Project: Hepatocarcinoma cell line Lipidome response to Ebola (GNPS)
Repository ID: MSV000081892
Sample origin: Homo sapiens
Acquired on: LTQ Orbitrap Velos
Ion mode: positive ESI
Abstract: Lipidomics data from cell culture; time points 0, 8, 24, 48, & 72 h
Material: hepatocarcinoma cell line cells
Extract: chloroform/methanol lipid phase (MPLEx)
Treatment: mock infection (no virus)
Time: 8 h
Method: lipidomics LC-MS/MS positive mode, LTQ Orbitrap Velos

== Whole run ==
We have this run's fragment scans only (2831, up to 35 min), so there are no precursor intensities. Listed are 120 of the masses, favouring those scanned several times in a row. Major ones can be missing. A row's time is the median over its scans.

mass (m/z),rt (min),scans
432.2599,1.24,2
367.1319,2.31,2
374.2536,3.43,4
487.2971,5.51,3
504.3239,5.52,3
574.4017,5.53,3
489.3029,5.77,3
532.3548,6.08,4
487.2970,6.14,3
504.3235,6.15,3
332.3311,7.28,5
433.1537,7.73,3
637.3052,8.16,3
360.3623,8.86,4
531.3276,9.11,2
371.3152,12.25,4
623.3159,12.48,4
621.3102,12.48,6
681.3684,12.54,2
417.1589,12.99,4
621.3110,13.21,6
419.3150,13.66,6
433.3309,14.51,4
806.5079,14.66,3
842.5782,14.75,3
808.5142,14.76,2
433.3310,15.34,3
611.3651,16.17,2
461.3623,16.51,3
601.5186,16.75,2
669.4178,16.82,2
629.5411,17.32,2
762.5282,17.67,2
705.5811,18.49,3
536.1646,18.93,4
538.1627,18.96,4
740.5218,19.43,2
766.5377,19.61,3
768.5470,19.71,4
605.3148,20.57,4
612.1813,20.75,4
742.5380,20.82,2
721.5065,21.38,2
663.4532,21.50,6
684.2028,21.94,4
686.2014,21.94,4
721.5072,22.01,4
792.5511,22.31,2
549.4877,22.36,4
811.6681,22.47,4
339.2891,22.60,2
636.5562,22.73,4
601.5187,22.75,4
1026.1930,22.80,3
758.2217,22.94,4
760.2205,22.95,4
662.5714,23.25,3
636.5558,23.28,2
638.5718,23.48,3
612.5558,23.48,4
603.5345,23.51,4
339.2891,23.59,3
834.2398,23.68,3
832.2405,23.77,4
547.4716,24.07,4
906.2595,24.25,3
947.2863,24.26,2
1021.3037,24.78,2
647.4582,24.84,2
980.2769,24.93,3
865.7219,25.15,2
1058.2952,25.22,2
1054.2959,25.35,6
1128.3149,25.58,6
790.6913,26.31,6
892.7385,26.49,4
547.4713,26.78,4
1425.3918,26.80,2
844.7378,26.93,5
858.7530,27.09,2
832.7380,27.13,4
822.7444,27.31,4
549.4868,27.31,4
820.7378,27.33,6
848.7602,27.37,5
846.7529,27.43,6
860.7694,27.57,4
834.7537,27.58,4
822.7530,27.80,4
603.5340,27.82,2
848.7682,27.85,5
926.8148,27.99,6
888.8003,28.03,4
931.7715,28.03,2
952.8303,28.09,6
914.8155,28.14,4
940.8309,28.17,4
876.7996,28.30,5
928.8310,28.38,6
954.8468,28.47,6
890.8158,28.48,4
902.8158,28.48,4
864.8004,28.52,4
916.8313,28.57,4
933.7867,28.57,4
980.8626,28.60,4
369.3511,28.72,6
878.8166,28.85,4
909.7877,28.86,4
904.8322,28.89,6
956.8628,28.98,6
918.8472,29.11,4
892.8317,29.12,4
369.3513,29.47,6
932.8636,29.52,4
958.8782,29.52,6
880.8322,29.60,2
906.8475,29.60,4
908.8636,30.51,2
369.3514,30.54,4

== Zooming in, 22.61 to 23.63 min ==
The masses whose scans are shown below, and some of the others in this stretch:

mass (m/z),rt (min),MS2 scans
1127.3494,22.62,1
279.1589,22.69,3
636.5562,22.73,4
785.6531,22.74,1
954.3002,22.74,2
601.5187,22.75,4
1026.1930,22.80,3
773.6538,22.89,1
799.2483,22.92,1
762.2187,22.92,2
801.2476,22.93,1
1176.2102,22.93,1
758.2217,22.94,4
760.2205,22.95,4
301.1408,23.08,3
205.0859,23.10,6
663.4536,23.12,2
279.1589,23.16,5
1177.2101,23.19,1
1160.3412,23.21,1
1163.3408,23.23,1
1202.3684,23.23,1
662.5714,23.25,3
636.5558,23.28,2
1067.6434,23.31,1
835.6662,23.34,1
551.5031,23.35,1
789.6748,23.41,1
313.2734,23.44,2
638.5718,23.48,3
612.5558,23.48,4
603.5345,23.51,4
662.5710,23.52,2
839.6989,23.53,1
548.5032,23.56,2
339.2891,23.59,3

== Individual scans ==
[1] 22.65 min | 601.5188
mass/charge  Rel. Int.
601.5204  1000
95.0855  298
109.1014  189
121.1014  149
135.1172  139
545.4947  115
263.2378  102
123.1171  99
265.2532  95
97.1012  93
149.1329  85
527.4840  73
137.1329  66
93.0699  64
Tentative composition C39H69O4+. (p = 0.85).
Peak assignments: 93.0699 C7H9+; 95.0855 C7H11+; 97.1012 C7H13+; 109.1014 C8H13+; 121.1014 C9H13+; 123.1171 C9H15+; 135.1172 C10H15+; 137.1329 C10H17+; 149.1329 C11H17+; 263.2378 C18H31O+; 265.2532 C18H33O+; 527.4840 C36H63O2+ loss of C3H6O2; 545.4947 C36H65O3+ loss of C3H4O; 601.5204 C39H69O4+ precursor

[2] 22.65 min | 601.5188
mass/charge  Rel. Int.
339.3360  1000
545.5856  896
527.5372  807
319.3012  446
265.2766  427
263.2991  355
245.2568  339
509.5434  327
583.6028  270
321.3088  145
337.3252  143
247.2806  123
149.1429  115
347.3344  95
Tentative composition C39H69O4+. Much of the strong signal is not assigned to this ion.

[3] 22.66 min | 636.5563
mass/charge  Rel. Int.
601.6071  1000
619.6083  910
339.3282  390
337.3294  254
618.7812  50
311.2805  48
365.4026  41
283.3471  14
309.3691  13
Likely inorganic or metal-containing ion. (p = 0.80)

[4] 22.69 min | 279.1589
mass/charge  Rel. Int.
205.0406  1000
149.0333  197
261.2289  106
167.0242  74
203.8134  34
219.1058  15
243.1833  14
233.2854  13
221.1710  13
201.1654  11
Ion formula C16H23O4+; adduct and structure open. A better scan would help confirm this. Much of the strong signal is not assigned to this ion.

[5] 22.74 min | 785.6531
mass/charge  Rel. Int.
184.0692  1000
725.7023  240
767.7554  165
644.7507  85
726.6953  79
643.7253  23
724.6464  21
Ion formula C45H90N2O6P+; adduct and structure open.

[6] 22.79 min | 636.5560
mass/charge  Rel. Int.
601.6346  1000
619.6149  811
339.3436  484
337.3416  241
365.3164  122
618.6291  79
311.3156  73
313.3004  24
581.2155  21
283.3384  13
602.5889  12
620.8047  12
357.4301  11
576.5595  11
Likely inorganic or metal-containing ion. (p = 0.80)

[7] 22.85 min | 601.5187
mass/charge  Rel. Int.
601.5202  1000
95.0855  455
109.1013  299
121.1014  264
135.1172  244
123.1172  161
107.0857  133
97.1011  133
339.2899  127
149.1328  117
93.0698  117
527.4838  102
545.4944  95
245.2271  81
Likely formula C39H70O5 ([M+H-H2O]+, ion C39H69O4+). (p = 0.84).
Peak assignments: 93.0698 C7H9+; 95.0855 C7H11+; 97.1011 C7H13+; 107.0857 C8H11+; 109.1013 C8H13+; 121.1014 C9H13+; 123.1172 C9H15+; 135.1172 C10H15+; 149.1328 C11H17+; 245.2271 C18H29+; 339.2899 C21H39O3+; 527.4838 C36H63O2+ loss of C3H6O2; 545.4944 C36H65O3+ loss of C3H4O; 601.5202 C39H69O4+ precursor

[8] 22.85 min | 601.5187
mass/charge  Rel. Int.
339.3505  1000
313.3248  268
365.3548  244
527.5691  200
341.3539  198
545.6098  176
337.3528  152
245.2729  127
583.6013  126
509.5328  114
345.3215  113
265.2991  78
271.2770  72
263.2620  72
Tentative composition C39H69O4+. A better scan would help confirm this. Much of the strong signal is not assigned to this ion.

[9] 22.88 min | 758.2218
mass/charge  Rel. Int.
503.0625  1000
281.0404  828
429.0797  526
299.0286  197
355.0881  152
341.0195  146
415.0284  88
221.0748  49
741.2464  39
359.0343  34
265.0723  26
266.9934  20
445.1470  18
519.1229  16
Likely siloxane background ion. A better scan would help confirm this. (p = 0.93)

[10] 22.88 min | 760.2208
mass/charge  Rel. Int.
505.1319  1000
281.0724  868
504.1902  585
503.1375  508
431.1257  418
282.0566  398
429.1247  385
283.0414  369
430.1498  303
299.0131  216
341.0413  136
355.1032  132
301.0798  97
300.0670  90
Likely siloxane background ion. A better scan would help confirm this. (p = 0.93)

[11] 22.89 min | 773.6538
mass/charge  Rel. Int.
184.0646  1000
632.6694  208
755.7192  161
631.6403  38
Probably SM 39:1;O2, C44H89N2O6P, as [M+H]+. A better scan would help confirm this. (p = 0.72).
Peak assignments: 632.6694 C43H86NO+ loss of CH4NO5P

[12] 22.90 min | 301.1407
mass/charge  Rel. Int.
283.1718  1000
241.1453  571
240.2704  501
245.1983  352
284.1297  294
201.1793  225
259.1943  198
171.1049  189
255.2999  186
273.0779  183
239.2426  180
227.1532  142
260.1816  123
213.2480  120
Ion formula C16H22NaO4+; adduct and structure open. This ion alone may not settle the call. Much of the strong signal is not assigned to this ion.

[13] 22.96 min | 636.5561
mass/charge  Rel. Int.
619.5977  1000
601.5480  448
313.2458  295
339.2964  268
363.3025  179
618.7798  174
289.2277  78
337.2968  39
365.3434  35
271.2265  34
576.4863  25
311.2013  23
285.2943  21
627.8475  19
Tentative composition C39H74NO5+. Much of the strong signal is not assigned to this ion.

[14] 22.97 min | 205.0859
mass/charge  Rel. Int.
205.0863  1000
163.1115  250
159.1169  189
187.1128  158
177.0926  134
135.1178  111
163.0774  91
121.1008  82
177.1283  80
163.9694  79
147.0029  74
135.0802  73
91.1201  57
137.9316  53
Tentative composition C12H13O3+. A better scan would help confirm this.

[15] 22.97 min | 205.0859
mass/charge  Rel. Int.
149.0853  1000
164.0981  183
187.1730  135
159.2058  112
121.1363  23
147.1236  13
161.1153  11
Tentative composition C12H13O3+. A better scan would help confirm this. Much of the strong signal is not assigned to this ion.

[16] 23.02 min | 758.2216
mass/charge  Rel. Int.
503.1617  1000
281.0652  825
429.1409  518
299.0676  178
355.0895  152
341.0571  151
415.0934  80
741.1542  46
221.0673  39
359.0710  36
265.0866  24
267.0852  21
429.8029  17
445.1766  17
Likely siloxane background ion. A better scan would help confirm this. (p = 0.93)

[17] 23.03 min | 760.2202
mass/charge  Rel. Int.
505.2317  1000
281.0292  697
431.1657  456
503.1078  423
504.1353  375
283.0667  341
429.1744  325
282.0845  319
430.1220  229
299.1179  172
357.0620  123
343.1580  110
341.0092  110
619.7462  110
Likely siloxane background ion. A better scan would help confirm this. (p = 0.93)

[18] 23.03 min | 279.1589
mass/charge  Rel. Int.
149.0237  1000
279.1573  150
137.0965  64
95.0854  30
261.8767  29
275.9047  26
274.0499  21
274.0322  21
[M+H]+ of C16H22O4; a weak lead is Dibutyl phthalate, CCCCOC(=O)c1ccccc1C(=O)OCCCC or something close to it. (p = 0.51). Likely class: Benzene and substituted derivatives.
Peak assignments: 137.0965 C9H13O+ loss of C7H10O3; 149.0237 C8H5O3+ loss of C8H18O; 279.1573 C16H23O4+ precursor

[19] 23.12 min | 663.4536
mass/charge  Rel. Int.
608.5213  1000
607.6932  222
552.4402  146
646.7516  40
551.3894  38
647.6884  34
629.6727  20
Ion formula C42H64O4P+; adduct and structure open. A better scan would help confirm this. Much of the strong signal is not assigned to this ion.

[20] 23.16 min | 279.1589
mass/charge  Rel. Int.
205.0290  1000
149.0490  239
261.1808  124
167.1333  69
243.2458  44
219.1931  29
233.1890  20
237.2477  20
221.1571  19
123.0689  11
Ion formula C16H23O4+; adduct and structure open. A better scan would help confirm this. Much of the strong signal is not assigned to this ion.

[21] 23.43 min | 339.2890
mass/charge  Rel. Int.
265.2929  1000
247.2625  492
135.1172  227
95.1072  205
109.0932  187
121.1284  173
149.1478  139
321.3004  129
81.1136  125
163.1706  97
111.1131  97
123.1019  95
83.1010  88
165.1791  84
Tentative composition C21H39O3+. A better scan would help confirm this. Much of the strong signal is not assigned to this ion.

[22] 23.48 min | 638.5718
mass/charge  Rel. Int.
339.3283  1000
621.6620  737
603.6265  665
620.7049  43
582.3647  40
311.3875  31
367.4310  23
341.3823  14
Ion formula C39H76NO5+; adduct and structure open. A better scan would help confirm this. Much of the strong signal is not assigned to this ion.

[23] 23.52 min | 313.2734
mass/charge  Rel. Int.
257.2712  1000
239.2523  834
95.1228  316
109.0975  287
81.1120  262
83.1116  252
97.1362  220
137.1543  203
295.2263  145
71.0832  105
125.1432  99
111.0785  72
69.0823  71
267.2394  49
Ion formula C19H37O3+; adduct and structure open. A better scan would help confirm this. Much of the strong signal is not assigned to this ion.

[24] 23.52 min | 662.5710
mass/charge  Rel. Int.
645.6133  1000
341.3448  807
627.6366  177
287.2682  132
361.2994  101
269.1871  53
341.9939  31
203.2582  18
Ion formula C41H76NO5+; adduct and structure open. A better scan would help confirm this. Much of the strong signal is not assigned to this ion.

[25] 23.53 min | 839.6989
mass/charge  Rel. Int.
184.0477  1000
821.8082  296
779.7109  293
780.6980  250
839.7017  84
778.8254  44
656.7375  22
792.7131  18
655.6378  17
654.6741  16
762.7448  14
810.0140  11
Tentative composition C49H96N2O6P+. A better scan would help confirm this.

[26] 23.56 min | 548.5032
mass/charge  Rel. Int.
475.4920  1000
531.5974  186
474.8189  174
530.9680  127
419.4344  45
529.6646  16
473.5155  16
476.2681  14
Ion formula C35H66NO3+; adduct and structure open. A better scan would help confirm this.

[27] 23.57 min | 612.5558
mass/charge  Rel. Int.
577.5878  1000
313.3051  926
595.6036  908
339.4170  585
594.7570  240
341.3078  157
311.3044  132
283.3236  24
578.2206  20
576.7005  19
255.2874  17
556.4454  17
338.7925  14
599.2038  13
Tentative composition C37H74NO5+. Much of the strong signal is not assigned to this ion.

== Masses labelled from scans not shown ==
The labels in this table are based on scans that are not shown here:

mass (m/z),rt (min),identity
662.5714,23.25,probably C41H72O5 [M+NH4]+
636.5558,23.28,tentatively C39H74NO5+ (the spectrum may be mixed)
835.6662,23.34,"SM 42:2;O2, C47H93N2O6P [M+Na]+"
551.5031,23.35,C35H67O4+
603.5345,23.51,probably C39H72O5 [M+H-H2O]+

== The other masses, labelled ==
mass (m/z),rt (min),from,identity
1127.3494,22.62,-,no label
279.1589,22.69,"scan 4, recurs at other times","probably C16H23O4+ (the spectrum may be mixed) (perhaps background, or a peak's tail)"
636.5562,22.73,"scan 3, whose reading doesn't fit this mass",no label
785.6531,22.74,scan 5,probably C45H90N2O6P+
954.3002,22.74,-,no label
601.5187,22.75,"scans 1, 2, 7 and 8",probably C39H70O5 [M+H-H2O]+
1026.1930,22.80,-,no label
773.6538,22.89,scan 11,"likely SM 39:1;O2, C44H89N2O6P [M+H]+"
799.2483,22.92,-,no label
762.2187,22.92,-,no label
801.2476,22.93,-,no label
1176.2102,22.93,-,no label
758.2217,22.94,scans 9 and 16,probably a siloxane background ion
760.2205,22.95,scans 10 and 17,probably a siloxane background ion
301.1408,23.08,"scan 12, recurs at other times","probably C16H22NaO4+ (the spectrum may be mixed) (perhaps background, or a peak's tail)"
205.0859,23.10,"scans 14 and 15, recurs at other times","tentatively C12H13O3+ (perhaps background, or a peak's tail)"
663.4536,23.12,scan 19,probably C42H64O4P+ (the spectrum may be mixed)
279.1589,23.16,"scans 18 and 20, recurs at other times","tentatively Dibutyl phthalate or an isomer, C16H22O4 [M+H]+, usually a lab contaminant (perhaps background, or a peak's tail)"
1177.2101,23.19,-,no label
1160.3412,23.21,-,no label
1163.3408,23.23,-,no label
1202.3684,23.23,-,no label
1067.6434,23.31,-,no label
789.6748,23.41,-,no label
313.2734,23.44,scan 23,probably C19H37O3+ (the spectrum may be mixed)
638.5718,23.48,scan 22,probably C39H76NO5+ (the spectrum may be mixed)
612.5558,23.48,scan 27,tentatively C37H74NO5+ (the spectrum may be mixed)
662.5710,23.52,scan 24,probably C41H76NO5+ (the spectrum may be mixed)
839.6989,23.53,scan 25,tentatively C49H96N2O6P+
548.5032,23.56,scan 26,probably C35H66NO3+
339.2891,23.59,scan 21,tentatively C21H39O3+ (the spectrum may be mixed)